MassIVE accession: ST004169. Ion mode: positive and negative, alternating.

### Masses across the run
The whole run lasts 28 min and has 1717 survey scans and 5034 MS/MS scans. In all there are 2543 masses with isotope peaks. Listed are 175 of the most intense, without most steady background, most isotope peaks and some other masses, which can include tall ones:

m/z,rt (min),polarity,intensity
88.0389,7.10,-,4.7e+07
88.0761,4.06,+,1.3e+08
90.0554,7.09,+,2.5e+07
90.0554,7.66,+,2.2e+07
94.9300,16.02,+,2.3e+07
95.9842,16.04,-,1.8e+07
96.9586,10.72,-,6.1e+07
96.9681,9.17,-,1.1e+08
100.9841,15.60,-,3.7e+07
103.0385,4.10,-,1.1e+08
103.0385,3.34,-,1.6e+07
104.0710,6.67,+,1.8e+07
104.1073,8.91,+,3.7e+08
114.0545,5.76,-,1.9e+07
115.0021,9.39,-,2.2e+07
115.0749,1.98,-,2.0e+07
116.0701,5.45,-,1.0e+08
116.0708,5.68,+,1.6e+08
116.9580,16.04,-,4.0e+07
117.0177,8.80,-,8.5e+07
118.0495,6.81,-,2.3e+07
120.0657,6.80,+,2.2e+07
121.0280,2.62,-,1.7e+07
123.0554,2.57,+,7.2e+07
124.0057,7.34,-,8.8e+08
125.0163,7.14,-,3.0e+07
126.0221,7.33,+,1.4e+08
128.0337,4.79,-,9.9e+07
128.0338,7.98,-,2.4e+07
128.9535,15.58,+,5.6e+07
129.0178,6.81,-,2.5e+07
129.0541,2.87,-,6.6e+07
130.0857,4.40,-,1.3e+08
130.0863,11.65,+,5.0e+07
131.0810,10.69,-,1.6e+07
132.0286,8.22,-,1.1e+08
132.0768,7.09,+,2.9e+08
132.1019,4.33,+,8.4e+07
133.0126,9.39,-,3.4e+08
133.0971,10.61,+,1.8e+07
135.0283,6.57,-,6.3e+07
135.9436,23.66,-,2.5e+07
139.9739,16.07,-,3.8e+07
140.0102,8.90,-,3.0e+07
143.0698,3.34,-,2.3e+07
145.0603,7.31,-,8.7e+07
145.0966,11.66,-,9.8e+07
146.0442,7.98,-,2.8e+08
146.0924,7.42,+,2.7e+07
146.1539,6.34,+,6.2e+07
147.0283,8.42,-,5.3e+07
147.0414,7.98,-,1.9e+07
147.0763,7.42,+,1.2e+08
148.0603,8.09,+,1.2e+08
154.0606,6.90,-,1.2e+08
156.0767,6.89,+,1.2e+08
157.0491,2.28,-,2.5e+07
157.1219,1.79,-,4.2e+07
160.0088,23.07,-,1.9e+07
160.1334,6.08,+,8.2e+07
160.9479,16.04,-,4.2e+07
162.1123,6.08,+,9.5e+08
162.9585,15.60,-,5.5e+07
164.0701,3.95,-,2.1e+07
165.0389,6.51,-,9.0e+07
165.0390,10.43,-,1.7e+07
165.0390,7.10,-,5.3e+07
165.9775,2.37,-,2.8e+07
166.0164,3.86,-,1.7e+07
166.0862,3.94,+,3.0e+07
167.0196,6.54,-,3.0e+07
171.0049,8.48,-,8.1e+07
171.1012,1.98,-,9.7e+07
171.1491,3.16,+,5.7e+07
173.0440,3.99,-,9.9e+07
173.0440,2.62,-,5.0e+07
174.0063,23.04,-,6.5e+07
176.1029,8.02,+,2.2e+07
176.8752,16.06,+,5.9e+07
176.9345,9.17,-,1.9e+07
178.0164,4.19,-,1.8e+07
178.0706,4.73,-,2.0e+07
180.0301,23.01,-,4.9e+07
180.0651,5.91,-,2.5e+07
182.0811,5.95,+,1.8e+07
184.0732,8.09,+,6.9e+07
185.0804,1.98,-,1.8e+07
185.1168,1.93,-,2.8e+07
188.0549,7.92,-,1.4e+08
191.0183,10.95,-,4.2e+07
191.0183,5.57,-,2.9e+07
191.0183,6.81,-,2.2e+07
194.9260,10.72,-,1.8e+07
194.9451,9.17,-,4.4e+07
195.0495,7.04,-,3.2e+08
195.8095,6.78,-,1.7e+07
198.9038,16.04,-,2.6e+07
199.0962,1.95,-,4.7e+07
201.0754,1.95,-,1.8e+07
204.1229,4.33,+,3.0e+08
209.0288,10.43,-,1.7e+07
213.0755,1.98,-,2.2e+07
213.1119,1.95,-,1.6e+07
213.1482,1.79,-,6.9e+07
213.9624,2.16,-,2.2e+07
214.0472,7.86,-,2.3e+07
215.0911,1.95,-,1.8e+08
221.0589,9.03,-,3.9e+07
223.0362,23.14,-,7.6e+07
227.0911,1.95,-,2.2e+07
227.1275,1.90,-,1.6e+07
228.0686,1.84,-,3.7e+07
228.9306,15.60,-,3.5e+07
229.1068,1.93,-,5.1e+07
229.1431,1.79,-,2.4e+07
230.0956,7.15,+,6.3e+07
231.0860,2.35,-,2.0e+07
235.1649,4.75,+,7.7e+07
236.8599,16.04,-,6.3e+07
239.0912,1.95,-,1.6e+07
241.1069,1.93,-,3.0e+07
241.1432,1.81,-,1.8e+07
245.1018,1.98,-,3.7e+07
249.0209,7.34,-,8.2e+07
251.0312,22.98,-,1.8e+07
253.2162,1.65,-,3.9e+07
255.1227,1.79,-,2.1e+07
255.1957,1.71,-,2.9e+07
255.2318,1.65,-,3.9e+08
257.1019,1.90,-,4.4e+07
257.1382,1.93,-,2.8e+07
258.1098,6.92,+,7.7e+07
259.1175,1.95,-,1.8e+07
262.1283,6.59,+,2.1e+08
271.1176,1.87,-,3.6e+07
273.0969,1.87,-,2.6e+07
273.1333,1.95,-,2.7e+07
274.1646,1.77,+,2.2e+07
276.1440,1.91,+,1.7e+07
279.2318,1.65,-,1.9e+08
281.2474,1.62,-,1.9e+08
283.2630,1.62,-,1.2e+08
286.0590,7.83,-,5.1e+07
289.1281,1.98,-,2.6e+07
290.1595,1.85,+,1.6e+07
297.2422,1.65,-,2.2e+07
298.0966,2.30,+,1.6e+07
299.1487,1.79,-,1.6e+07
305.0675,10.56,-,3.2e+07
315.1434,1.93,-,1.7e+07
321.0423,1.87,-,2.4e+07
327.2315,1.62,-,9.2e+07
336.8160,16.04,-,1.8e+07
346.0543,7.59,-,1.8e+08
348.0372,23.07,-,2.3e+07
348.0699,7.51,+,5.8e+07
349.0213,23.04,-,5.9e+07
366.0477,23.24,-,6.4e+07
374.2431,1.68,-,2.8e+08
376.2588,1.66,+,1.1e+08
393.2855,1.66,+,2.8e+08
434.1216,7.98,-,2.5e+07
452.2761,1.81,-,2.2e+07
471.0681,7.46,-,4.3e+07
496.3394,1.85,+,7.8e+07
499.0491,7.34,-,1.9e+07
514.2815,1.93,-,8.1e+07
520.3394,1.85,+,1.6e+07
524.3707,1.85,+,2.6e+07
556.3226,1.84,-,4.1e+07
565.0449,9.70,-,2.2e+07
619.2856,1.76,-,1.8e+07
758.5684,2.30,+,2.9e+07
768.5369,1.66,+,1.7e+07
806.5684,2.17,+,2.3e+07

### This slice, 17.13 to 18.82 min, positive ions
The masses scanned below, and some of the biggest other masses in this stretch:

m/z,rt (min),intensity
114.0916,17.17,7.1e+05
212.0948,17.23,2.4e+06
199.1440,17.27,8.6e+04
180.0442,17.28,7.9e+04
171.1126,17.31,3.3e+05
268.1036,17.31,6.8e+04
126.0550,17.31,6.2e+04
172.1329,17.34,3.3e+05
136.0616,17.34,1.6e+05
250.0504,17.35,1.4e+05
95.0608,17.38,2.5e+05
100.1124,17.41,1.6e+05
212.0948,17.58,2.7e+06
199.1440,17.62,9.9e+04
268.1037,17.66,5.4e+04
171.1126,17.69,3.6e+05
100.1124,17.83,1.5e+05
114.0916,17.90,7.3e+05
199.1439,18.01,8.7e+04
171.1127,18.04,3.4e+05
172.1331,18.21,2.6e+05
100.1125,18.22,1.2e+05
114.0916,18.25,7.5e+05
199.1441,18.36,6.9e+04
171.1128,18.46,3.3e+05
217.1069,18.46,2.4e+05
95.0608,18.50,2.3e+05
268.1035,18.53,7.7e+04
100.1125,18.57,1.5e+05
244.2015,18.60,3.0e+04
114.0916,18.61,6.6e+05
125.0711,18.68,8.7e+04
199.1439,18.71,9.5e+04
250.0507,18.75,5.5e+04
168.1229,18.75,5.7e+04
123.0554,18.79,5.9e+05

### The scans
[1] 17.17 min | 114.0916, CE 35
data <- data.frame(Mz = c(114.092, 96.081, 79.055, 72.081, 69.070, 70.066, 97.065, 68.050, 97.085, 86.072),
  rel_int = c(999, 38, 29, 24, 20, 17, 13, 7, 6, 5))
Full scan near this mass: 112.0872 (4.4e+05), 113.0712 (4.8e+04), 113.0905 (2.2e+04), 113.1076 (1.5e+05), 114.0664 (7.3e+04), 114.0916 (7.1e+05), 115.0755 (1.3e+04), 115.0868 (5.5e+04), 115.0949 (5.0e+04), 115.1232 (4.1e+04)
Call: Likely formula C6H11NO ([M+H]+, ion C6H12NO+). Estimated probability 0.81.
Annotated peaks:
- m/z 68.050 C4H6N+
- m/z 69.070 C5H9+
- m/z 70.066 C4H8N+
- m/z 72.081 C4H10N+
- m/z 79.055 C6H7+
- m/z 96.081 C6H10N+
- m/z 97.065 C6H9O+
- m/z 114.092 precursor
Candidates for C6H13NO2 [M+H-H2O]+, with the chance of each:
- Aminocaproic acid, NCCCCCC(=O)O (0.08)
- Leucine, CC(C)CC(N)C(=O)O (0.03)
- not listed (0.89)

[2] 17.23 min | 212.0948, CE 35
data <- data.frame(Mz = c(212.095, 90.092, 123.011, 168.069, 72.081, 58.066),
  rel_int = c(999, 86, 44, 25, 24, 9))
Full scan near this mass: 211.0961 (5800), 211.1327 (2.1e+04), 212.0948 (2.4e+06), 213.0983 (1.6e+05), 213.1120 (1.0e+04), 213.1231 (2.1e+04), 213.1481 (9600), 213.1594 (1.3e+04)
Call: Ion formula C7H18NO4S+; adduct and structure open. Estimated probability 1.00.
Annotated peaks:
- m/z 58.066 C3H8N+
- m/z 72.081 C4H10N+
- m/z 90.092 C4H12NO+
- m/z 123.011 C3H7O3S+
- m/z 168.069 C5H14NO3S+
- m/z 212.095 precursor

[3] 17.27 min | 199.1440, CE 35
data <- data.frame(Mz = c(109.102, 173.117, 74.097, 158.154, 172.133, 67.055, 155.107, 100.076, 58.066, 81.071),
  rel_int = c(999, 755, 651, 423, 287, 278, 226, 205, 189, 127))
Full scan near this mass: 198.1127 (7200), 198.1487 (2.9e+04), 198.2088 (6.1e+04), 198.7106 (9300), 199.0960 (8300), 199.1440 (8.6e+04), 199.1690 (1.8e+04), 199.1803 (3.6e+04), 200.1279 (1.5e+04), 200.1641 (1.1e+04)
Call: Ion formula C10H19N2O2+; adduct and structure open. Estimated probability 0.96.
Annotated peaks:
- m/z 58.066 C3H8N+
- m/z 67.055 C5H7+
- m/z 74.097 C4H12N+
- m/z 81.071 C6H9+
- m/z 100.076 C5H10NO+
- m/z 109.102 C8H13+
- m/z 155.107 C9H15O2+
- m/z 172.133 C9H18NO2+

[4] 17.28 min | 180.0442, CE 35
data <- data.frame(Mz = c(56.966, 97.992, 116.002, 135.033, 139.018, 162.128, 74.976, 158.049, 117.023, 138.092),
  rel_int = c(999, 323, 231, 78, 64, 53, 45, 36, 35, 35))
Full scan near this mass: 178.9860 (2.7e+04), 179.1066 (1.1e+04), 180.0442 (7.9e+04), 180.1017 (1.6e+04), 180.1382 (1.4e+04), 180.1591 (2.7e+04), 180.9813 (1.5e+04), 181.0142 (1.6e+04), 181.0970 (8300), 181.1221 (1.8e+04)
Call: Reads as calcium adduct ion (CaC6H10N3O+). Estimated probability 0.90.

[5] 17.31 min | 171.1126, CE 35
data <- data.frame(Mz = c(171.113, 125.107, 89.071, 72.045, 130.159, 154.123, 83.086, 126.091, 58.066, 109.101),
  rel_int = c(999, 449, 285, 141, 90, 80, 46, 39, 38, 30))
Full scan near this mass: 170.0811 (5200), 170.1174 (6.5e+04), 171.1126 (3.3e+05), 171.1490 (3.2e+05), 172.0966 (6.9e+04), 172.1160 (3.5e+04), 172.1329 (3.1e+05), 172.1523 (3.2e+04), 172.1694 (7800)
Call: Ion formula C8H15N2O2+; adduct and structure open. Estimated probability 0.99.
Annotated peaks:
- m/z 58.066 C3H8N+
- m/z 72.045 C3H6NO+
- m/z 83.086 C6H11+
- m/z 89.071 C3H9N2O+
- m/z 125.107 C7H13N2+
- m/z 126.091 C7H12NO+
- m/z 171.113 precursor
Candidates for C8H14N2O2 [M+H]+, with the chance of each:
- 2-methyl-5-propan-2-yl-2,5-dihydropyrazine-3,6-diol, CC1N=C(O)C(C(C)C)N=C1O (0.10)
- 1,5-diazecane-2,6-dione, O=C1CCCCNC(=O)CCN1 (0.05)
- not listed (0.85)

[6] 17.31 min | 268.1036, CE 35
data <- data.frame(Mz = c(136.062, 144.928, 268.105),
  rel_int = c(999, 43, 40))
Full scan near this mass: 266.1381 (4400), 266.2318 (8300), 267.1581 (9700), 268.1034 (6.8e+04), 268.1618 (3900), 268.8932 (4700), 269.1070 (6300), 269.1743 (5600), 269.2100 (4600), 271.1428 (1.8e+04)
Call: Ion formula C10H14N5O4+; adduct and structure open. Estimated probability 0.92.
Annotated peaks:
- m/z 136.062 C5H6N5+
- m/z 268.105 precursor
Candidates for C10H13N5O4 [M+H]+, with the chance of each:
- Adenosine, Nc1ncnc2c1ncn2C1OC(CO)C(O)C1O (0.25)
- 2-(6-aminopurin-9-yl)-5-methoxyoxolane-3,4-diol, COC1OC(n2cnc3c(N)ncnc32)C(O)C1O (0.04)
- 2-(hydroxymethyl)-5-(2-imino-1H-purin-9-yl)oxolane-3,4-diol, N=c1nc2c(c[nH]1)ncn2C1OC(CO)C(O)C1O (0.04)
- not listed (0.67)

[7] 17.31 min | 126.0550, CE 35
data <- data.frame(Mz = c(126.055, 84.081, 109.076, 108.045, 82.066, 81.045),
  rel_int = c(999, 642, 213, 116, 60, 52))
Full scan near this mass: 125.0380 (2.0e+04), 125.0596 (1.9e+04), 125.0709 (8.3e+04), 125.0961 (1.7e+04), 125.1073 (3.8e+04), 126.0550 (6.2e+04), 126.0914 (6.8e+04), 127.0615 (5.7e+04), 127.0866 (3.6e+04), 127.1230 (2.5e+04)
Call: Likely formula C6H7NO2 ([M+H]+, ion C6H8NO2+). The spectrum may be mixed.

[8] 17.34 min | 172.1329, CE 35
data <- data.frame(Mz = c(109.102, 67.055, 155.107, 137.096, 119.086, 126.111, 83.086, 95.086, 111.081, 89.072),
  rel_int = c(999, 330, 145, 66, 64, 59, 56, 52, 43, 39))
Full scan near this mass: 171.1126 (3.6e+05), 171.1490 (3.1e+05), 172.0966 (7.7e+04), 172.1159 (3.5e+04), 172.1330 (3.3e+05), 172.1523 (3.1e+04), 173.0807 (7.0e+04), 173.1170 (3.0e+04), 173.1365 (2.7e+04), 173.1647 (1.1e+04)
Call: Ion formula C9H18NO2+; adduct and structure open. Estimated probability 1.00.
Annotated peaks:
- m/z 67.055 C5H7+
- m/z 83.086 C6H11+
- m/z 95.086 C7H11+
- m/z 109.102 C8H13+
- m/z 111.081 C7H11O+
- m/z 119.086 C9H11+
- m/z 137.096 C9H13O+
- m/z 155.107 C9H15O2+

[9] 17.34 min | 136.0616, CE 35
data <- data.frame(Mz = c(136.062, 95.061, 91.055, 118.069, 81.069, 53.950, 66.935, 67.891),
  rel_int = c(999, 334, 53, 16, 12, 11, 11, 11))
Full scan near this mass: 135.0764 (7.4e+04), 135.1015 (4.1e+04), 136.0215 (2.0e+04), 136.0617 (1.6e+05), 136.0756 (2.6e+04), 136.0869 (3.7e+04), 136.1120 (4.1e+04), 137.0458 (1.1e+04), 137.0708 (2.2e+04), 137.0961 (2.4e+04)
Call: Best ion formula, uncertain: C5H6N5+. This spectrum alone may not be enough to confirm it.

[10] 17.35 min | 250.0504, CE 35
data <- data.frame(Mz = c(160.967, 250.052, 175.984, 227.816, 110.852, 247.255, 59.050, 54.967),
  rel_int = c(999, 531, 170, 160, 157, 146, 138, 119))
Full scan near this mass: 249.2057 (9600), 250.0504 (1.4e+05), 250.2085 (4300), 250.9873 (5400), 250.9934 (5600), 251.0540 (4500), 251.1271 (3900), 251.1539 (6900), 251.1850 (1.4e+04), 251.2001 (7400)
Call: Reads as inorganic or metal-containing ion. Estimated probability 0.65.

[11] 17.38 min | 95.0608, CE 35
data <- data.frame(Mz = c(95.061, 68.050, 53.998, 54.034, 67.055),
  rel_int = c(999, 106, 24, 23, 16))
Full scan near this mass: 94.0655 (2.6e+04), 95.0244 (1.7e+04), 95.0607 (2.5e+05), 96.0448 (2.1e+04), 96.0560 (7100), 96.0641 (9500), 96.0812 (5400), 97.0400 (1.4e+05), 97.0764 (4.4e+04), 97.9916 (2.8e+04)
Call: Likely formula C5H6N2 ([M+H]+, ion C5H7N2+). Estimated probability 0.90.
Annotated peaks:
- m/z 54.034 C3H4N+
- m/z 68.050 C4H6N+
- m/z 95.061 precursor
Candidates for C5H6N2 [M+H]+, with the chance of each:
- Glutaronitrile, N#CCCCC#N (0.15)
- 2-methylpyrazine, Cc1cnccn1 (0.07)
- not listed (0.78)

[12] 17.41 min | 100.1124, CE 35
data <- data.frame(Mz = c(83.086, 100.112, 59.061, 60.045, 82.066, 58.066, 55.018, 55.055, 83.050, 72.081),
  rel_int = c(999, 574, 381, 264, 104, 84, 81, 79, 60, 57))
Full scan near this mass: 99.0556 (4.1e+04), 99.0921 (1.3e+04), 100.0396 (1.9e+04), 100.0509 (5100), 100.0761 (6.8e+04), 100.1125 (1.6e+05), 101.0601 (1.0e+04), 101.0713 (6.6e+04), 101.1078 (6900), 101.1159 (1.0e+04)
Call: Ion formula C6H14N+; adduct and structure open. Estimated probability 1.00.
Annotated peaks:
- m/z 55.055 C4H7+
- m/z 58.066 C3H8N+
- m/z 72.081 C4H10N+
- m/z 83.086 C6H11+
- m/z 100.112 precursor

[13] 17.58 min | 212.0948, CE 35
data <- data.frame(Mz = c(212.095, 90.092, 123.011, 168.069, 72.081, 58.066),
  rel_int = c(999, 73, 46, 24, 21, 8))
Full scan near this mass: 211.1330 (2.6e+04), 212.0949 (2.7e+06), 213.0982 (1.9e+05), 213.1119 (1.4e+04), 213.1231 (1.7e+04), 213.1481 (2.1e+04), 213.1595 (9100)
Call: Ion formula C7H18NO4S+; adduct and structure open. Estimated probability 1.00. Likely class: Organic sulfonic acids and derivatives.
Annotated peaks:
- m/z 58.066 C3H8N+
- m/z 72.081 C4H10N+
- m/z 90.092 C4H12NO+
- m/z 123.011 C3H7O3S+
- m/z 168.069 C5H14NO3S+
- m/z 212.095 precursor

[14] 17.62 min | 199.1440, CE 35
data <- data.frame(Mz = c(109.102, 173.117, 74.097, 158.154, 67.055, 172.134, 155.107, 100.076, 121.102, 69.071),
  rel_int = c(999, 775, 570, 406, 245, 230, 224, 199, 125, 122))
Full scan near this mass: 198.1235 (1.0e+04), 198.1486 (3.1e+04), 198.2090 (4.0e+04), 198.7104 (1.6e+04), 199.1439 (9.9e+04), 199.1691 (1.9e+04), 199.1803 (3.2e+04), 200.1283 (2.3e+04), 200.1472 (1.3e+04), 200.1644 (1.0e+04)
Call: Ion formula C10H19N2O2+; adduct and structure open. Estimated probability 0.96.
Annotated peaks:
- m/z 67.055 C5H7+
- m/z 69.071 C5H9+
- m/z 74.097 C4H12N+
- m/z 100.076 C5H10NO+
- m/z 109.102 C8H13+
- m/z 121.102 C9H13+
- m/z 155.107 C9H15O2+
- m/z 172.134 C9H18NO2+

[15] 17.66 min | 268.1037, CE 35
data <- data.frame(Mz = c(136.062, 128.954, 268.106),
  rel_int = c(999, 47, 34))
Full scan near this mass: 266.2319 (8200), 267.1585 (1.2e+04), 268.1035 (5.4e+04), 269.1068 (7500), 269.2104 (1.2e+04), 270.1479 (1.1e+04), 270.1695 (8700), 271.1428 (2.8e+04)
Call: Ion formula C10H14N5O4+; adduct and structure open. Estimated probability 0.92.
Annotated peaks:
- m/z 136.062 C5H6N5+
- m/z 268.106 precursor
Candidates for C10H13N5O4 [M+H]+, with the chance of each:
- Adenosine, Nc1ncnc2c1ncn2C1OC(CO)C(O)C1O (0.27)
- 2-(hydroxymethyl)-5-(2-imino-1H-purin-9-yl)oxolane-3,4-diol, N=c1nc2c(c[nH]1)ncn2C1OC(CO)C(O)C1O (0.04)
- 2-(6-aminopurin-9-yl)-5-methoxyoxolane-3,4-diol, COC1OC(n2cnc3c(N)ncnc32)C(O)C1O (0.04)
- not listed (0.65)

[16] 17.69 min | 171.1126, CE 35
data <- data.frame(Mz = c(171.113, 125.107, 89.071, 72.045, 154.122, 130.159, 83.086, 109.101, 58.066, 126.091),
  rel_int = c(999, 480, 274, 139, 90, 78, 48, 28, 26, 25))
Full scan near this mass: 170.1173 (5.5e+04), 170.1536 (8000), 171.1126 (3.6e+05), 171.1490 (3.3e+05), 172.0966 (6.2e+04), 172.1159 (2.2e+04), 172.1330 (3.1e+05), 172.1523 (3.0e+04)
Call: Ion formula C8H15N2O2+; adduct and structure open. Estimated probability 0.99.
Annotated peaks:
- m/z 58.066 C3H8N+
- m/z 72.045 C3H6NO+
- m/z 83.086 C6H11+
- m/z 89.071 C3H9N2O+
- m/z 125.107 C7H13N2+
- m/z 126.091 C7H12NO+
- m/z 171.113 precursor
Candidates for C8H14N2O2 [M+H]+, with the chance of each:
- 2-methyl-5-propan-2-yl-2,5-dihydropyrazine-3,6-diol, CC1N=C(O)C(C(C)C)N=C1O (0.10)
- 1,5-diazecane-2,6-dione, O=C1CCCCNC(=O)CCN1 (0.05)
- not listed (0.85)

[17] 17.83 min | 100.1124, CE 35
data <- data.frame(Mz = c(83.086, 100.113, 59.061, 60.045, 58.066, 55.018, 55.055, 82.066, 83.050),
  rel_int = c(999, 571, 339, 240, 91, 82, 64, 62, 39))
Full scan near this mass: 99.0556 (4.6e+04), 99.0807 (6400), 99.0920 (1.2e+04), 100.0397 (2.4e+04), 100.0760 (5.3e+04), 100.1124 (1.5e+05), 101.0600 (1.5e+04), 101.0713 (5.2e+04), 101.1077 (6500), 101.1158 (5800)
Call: Ion formula C6H14N+; adduct and structure open. Estimated probability 1.00. Likely class: Organonitrogen compounds.
Annotated peaks:
- m/z 55.055 C4H7+
- m/z 58.066 C3H8N+
- m/z 83.086 C6H11+
- m/z 100.113 precursor

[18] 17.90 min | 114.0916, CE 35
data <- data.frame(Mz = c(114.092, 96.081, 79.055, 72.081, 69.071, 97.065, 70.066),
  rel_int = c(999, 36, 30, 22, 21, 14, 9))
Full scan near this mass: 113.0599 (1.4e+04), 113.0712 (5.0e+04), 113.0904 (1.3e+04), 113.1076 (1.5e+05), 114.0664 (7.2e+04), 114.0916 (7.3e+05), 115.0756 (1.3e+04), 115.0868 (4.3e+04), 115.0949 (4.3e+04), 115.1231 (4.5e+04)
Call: Ion formula C6H12NO+; adduct and structure open. Estimated probability 1.00.
Annotated peaks:
- m/z 69.071 C5H9+
- m/z 70.066 C4H8N+
- m/z 72.081 C4H10N+
- m/z 79.055 C6H7+
- m/z 96.081 C6H10N+
- m/z 97.065 C6H9O+
- m/z 114.092 precursor

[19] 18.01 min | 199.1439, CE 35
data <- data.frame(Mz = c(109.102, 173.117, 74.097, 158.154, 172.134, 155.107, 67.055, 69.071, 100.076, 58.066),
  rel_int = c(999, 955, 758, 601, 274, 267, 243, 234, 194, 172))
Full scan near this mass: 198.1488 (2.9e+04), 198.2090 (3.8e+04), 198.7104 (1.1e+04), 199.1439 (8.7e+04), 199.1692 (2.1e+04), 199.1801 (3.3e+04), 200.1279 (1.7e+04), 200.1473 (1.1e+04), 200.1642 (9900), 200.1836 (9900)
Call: Ion formula C10H19N2O2+; adduct and structure open. Estimated probability 0.96.
Annotated peaks:
- m/z 58.066 C3H8N+
- m/z 67.055 C5H7+
- m/z 69.071 C5H9+
- m/z 74.097 C4H12N+
- m/z 100.076 C5H10NO+
- m/z 109.102 C8H13+
- m/z 155.107 C9H15O2+
- m/z 172.134 C9H18NO2+

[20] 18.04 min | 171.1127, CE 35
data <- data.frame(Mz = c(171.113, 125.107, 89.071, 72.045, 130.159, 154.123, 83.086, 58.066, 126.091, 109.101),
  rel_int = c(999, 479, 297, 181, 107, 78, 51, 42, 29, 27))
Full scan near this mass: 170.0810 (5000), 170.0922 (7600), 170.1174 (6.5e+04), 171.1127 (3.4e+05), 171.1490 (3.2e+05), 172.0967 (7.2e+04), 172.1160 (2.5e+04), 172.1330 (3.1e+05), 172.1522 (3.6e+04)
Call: Ion formula C8H15N2O2+; adduct and structure open. Estimated probability 0.99.
Annotated peaks:
- m/z 58.066 C3H8N+
- m/z 72.045 C3H6NO+
- m/z 83.086 C6H11+
- m/z 89.071 C3H9N2O+
- m/z 125.107 C7H13N2+
- m/z 126.091 C7H12NO+
- m/z 171.113 precursor
Candidates for C8H14N2O2 [M+H]+, with the chance of each:
- 2-methyl-5-propan-2-yl-2,5-dihydropyrazine-3,6-diol, CC1N=C(O)C(C(C)C)N=C1O (0.10)
- 1,5-diazecane-2,6-dione, O=C1CCCCNC(=O)CCN1 (0.05)
- not listed (0.85)

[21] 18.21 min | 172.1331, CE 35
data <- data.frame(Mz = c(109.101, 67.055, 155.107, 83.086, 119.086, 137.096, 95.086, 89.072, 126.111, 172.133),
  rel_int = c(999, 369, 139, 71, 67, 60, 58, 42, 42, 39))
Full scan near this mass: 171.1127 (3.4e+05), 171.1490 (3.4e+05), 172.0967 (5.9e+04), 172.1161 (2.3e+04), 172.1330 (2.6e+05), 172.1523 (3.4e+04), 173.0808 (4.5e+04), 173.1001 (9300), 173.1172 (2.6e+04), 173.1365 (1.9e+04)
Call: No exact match. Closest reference: FA 9:2 ([M+H]+ 155.1067), shifted by +17.0265 (+H3N). 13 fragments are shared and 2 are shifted. That gives C9H18NO2+. The link is tentative.
Annotated peaks:
- m/z 67.055 C5H7+
- m/z 83.086 C6H11+
- m/z 95.086 C7H11+
- m/z 109.101 C8H13+
- m/z 119.086 C9H11+
- m/z 137.096 C9H13O+
- m/z 155.107 C9H15O2+
- m/z 172.133 precursor

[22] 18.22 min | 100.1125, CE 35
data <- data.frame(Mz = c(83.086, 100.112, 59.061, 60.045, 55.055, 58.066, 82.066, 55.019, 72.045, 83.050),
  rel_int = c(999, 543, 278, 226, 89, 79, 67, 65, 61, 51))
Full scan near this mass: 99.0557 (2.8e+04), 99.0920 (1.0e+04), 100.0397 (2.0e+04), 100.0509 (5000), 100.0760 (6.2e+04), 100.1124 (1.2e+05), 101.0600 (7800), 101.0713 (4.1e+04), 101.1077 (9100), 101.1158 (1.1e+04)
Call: Ion formula C6H14N+; adduct and structure open. Estimated probability 1.00. Likely class: Organonitrogen compounds.
Annotated peaks:
- m/z 55.055 C4H7+
- m/z 58.066 C3H8N+
- m/z 83.086 C6H11+
- m/z 100.112 precursor

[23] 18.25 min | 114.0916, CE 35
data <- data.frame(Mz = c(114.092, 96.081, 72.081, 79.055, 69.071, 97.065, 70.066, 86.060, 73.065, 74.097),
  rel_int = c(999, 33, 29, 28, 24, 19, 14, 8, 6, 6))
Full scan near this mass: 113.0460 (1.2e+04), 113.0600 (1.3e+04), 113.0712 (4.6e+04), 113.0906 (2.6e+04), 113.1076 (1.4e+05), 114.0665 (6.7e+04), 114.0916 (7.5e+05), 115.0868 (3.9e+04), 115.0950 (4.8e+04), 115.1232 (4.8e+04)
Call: Ion formula C6H12NO+; adduct and structure open. Estimated probability 1.00.
Annotated peaks:
- m/z 69.071 C5H9+
- m/z 70.066 C4H8N+
- m/z 72.081 C4H10N+
- m/z 73.065 C4H9O+
- m/z 79.055 C6H7+
- m/z 86.060 C4H8NO+
- m/z 96.081 C6H10N+
- m/z 97.065 C6H9O+
- m/z 114.092 precursor

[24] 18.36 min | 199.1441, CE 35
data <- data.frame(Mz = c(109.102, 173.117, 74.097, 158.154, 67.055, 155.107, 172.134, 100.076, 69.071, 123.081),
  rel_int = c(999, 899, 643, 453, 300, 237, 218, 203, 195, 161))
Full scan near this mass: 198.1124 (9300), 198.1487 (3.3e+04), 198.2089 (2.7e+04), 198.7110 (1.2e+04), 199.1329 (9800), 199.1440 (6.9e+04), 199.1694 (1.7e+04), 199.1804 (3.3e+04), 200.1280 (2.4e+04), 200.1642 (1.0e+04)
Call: Ion formula C10H19N2O2+; adduct and structure open. Estimated probability 0.96.
Annotated peaks:
- m/z 67.055 C5H7+
- m/z 69.071 C5H9+
- m/z 74.097 C4H12N+
- m/z 100.076 C5H10NO+
- m/z 109.102 C8H13+
- m/z 123.081 C8H11O+
- m/z 155.107 C9H15O2+
- m/z 172.134 C9H18NO2+

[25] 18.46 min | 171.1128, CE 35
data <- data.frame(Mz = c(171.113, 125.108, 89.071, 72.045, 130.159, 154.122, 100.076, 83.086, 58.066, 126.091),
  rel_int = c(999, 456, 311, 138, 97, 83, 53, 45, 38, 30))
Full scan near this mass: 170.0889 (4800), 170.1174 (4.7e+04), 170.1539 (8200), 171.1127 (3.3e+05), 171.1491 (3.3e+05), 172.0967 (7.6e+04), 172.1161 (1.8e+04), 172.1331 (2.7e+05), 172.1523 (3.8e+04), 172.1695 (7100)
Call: Ion formula C8H15N2O2+; adduct and structure open. Estimated probability 0.99.
Annotated peaks:
- m/z 58.066 C3H8N+
- m/z 72.045 C3H6NO+
- m/z 83.086 C6H11+
- m/z 89.071 C3H9N2O+
- m/z 100.076 C5H10NO+
- m/z 125.108 C7H13N2+
- m/z 126.091 C7H12NO+
- m/z 171.113 precursor
Candidates for C8H14N2O2 [M+H]+, with the chance of each:
- 2-methyl-5-propan-2-yl-2,5-dihydropyrazine-3,6-diol, CC1N=C(O)C(C(C)C)N=C1O (0.10)
- 1,5-diazecane-2,6-dione, O=C1CCCCNC(=O)CCN1 (0.05)
- not listed (0.85)

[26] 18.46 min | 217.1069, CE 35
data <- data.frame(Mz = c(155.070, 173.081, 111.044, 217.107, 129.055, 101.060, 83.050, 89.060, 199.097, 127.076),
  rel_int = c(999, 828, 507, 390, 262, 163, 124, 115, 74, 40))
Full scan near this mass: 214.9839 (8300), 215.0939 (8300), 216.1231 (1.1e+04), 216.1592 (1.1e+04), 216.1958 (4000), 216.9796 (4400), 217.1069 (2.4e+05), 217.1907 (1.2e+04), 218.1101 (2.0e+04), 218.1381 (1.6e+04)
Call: [M+H]+ of C10H16O5; best candidate, uncertain: Lactone G (AA-DEG), O=C1CCCCC(=O)OCCOCCO1. Estimated probability 0.62.
Annotated peaks:
- m/z 83.050 C5H7O+
- m/z 89.060 C4H9O2+
- m/z 101.060 C5H9O2+
- m/z 111.044 C6H7O2+
- m/z 127.076 C7H11O2+
- m/z 129.055 C6H9O3+
- m/z 155.070 C8H11O3+
- m/z 173.081 C8H13O4+
- m/z 199.097 C10H15O4+
- m/z 217.107 precursor
Candidates for C10H16O5 [M+H]+, with the chance of each:
- Lactone G (AA-DEG), O=C1CCCCC(=O)OCCOCCO1 (0.62)
- not listed (0.38)

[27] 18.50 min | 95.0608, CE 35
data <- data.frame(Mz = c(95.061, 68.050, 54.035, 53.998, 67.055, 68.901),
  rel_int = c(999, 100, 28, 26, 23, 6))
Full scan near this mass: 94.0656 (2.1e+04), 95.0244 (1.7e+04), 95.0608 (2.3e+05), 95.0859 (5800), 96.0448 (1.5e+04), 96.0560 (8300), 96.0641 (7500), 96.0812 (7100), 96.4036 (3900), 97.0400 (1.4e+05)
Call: Likely formula C5H6N2 ([M+H]+, ion C5H7N2+). Estimated probability 0.90.
Annotated peaks:
- m/z 54.035 C3H4N+
- m/z 68.050 C4H6N+
- m/z 95.061 precursor
Candidates for C5H6N2 [M+H]+, with the chance of each:
- Glutaronitrile, N#CCCCC#N (0.15)
- 2-methylpyrazine, Cc1cnccn1 (0.07)
- not listed (0.78)

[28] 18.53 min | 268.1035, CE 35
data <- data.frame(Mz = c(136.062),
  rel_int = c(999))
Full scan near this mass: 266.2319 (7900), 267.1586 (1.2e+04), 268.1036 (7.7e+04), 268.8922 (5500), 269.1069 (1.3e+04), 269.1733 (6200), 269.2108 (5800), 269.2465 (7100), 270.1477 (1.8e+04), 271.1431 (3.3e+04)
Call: Ion formula C10H14N5O4+; adduct and structure open. Estimated probability 0.92.
Annotated peaks:
- m/z 136.062 C5H6N5+
Candidates for C10H13N5O4 [M+H]+, with the chance of each:
- Adenosine, Nc1ncnc2c1ncn2C1OC(CO)C(O)C1O (0.27)
- 2-(hydroxymethyl)-5-(2-imino-1H-purin-9-yl)oxolane-3,4-diol, N=c1nc2c(c[nH]1)ncn2C1OC(CO)C(O)C1O (0.05)
- 2-(6-aminopurin-9-yl)-5-methoxyoxolane-3,4-diol, COC1OC(n2cnc3c(N)ncnc32)C(O)C1O (0.04)
- Nc1nncc2c1ncn2C1OC(CO)C(O)C1O (0.04)
- not listed (0.60)

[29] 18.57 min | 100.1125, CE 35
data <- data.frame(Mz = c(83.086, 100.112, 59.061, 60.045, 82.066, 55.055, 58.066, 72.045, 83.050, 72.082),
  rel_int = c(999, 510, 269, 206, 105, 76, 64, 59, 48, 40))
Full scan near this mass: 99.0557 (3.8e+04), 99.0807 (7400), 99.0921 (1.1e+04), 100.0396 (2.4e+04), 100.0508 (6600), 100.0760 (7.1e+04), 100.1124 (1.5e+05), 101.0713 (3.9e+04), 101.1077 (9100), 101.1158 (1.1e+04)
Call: Ion formula C6H14N+; adduct and structure open. Estimated probability 1.00.
Annotated peaks:
- m/z 55.055 C4H7+
- m/z 58.066 C3H8N+
- m/z 72.082 C4H10N+
- m/z 83.086 C6H11+
- m/z 100.112 precursor

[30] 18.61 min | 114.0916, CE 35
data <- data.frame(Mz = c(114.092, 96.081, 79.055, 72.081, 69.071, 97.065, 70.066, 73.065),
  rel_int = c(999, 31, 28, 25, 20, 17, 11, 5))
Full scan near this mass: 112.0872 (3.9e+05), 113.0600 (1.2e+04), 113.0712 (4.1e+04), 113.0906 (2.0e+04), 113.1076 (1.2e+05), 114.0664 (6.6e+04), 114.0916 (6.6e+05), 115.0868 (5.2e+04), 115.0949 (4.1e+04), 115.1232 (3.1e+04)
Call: Ion formula C6H12NO+; adduct and structure open. Estimated probability 1.00.
Annotated peaks:
- m/z 69.071 C5H9+
- m/z 70.066 C4H8N+
- m/z 72.081 C4H10N+
- m/z 73.065 C4H9O+
- m/z 79.055 C6H7+
- m/z 96.081 C6H10N+
- m/z 97.065 C6H9O+
- m/z 114.092 precursor

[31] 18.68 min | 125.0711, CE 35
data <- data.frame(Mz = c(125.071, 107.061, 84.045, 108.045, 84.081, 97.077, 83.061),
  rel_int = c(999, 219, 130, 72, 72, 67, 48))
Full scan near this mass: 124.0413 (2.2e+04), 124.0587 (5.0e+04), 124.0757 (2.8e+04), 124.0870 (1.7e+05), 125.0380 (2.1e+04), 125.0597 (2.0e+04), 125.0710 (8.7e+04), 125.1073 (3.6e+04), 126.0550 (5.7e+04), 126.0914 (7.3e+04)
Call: Ion formula C6H9N2O+; adduct and structure open. Estimated probability 1.00.
Annotated peaks:
- m/z 83.061 C4H7N2+
- m/z 84.045 C4H6NO+
- m/z 97.077 C5H9N2+
- m/z 107.061 C6H7N2+
- m/z 108.045 C6H6NO+
- m/z 125.071 precursor

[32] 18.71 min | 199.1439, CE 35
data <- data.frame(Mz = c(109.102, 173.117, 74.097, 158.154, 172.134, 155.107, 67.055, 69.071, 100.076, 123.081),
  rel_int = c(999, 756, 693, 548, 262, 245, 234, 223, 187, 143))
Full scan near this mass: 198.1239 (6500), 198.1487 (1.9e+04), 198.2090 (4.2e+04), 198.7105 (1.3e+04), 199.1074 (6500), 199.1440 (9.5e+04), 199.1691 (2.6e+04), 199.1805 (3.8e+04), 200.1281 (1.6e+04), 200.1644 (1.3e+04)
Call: Ion formula C10H19N2O2+; adduct and structure open. Estimated probability 0.96.
Annotated peaks:
- m/z 67.055 C5H7+
- m/z 69.071 C5H9+
- m/z 74.097 C4H12N+
- m/z 100.076 C5H10NO+
- m/z 109.102 C8H13+
- m/z 123.081 C8H11O+
- m/z 155.107 C9H15O2+
- m/z 172.134 C9H18NO2+

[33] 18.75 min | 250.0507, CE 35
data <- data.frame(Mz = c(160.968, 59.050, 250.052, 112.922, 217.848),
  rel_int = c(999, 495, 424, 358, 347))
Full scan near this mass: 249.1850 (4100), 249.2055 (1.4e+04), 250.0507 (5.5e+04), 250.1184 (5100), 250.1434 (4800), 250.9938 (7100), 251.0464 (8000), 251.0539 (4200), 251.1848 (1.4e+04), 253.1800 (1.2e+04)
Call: Reads as inorganic or metal-containing ion. Estimated probability 0.65.

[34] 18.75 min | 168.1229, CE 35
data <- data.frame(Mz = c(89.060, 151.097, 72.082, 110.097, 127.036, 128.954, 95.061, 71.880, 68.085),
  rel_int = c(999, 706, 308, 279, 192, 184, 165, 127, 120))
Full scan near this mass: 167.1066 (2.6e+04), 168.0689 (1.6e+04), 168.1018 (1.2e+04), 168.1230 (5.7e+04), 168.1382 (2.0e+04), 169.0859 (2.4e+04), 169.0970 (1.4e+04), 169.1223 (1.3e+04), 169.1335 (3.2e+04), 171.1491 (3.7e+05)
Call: Best ion formula, uncertain: C6H18NO4+. Estimated probability 0.82. The spectrum may be mixed.
Annotated peaks:
- m/z 89.060 C4H9O2+
- m/z 151.097 C6H15O4+

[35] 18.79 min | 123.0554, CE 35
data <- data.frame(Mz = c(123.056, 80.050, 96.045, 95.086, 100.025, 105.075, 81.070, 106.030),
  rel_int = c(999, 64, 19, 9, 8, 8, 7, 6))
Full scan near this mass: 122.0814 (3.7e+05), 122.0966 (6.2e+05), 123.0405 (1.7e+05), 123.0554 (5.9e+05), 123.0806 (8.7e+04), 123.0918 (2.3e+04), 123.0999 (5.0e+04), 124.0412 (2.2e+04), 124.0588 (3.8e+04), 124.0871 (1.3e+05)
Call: Tentatively Nicotinamide, NC(=O)c1cccnc1 or a related isomer (C6H6N2O, [M+H]+). Estimated probability 0.61.
Annotated peaks:
- m/z 80.050 C5H6N+
- m/z 96.045 C5H6NO+
- m/z 106.030 C6H4NO+
- m/z 123.056 precursor
Candidates for C6H6N2O [M+H]+, with the chance of each:
- Nicotinamide, NC(=O)c1cccnc1 (0.44)
- Isonicotinamide, NC(=O)c1ccncc1 (0.05)
- not listed (0.51)

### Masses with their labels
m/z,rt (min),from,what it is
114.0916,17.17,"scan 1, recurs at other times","probably C6H11NO [M+H]+ (perhaps background, or a peak's tail)"
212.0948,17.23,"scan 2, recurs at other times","C7H18NO4S+ (perhaps background, or a peak's tail)"
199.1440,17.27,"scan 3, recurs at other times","C10H19N2O2+ (perhaps background, or a peak's tail)"
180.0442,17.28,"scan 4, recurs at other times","probably a calcium adduct ion (perhaps background, or a peak's tail)"
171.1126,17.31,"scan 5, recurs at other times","C8H15N2O2+ (perhaps background, or a peak's tail)"
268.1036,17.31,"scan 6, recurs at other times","C10H14N5O4+ (perhaps background, or a peak's tail)"
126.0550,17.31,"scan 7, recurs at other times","probably C6H7NO2 [M+H]+ (the spectrum may be mixed) (perhaps background, or a peak's tail)"
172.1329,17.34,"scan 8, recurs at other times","C9H18NO2+ (perhaps background, or a peak's tail)"
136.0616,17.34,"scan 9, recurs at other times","tentatively C5H6N5+ (perhaps background, or a peak's tail)"
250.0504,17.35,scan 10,probably an inorganic or metal-containing ion
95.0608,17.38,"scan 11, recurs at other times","probably C5H6N2 [M+H]+ (perhaps background, or a peak's tail)"
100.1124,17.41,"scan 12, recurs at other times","C6H14N+ (perhaps background, or a peak's tail)"
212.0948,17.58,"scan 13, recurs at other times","C7H18NO4S+ (perhaps background, or a peak's tail)"
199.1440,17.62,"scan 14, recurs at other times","C10H19N2O2+ (perhaps background, or a peak's tail)"
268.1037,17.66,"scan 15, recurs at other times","C10H14N5O4+ (perhaps background, or a peak's tail)"
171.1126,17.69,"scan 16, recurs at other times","C8H15N2O2+ (perhaps background, or a peak's tail)"
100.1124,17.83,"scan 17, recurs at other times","C6H14N+ (perhaps background, or a peak's tail)"
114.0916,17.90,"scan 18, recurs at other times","C6H12NO+ (perhaps background, or a peak's tail)"
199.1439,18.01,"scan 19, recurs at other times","C10H19N2O2+ (perhaps background, or a peak's tail)"
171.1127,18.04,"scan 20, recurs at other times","C8H15N2O2+ (perhaps background, or a peak's tail)"
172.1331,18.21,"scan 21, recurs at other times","C9H18NO2+ (perhaps background, or a peak's tail)"
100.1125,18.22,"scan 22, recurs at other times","C6H14N+ (perhaps background, or a peak's tail)"
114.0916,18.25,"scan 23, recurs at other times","C6H12NO+ (perhaps background, or a peak's tail)"
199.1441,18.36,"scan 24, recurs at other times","C10H19N2O2+ (perhaps background, or a peak's tail)"
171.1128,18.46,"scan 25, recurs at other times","C8H15N2O2+ (perhaps background, or a peak's tail)"
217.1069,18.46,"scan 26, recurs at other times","tentatively Lactone G (AA-DEG), C10H16O5 [M+H]+, usually a lab contaminant (perhaps background, or a peak's tail)"
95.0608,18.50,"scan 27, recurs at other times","probably C5H6N2 [M+H]+ (perhaps background, or a peak's tail)"
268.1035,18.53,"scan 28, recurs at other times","C10H14N5O4+ (perhaps background, or a peak's tail)"
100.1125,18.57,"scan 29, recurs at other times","C6H14N+ (perhaps background, or a peak's tail)"
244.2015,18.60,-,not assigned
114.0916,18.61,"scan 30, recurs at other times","C6H12NO+ (perhaps background, or a peak's tail)"
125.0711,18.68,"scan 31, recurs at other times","C6H9N2O+ (perhaps background, or a peak's tail)"
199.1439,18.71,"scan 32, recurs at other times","C10H19N2O2+ (perhaps background, or a peak's tail)"
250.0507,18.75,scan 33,probably an inorganic or metal-containing ion
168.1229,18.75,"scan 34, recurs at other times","tentatively C6H18NO4+ (the spectrum may be mixed) (perhaps background, or a peak's tail)"
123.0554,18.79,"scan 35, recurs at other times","tentatively Nicotinamide or an isomer, C6H6N2O [M+H]+ (perhaps background, or a peak's tail)"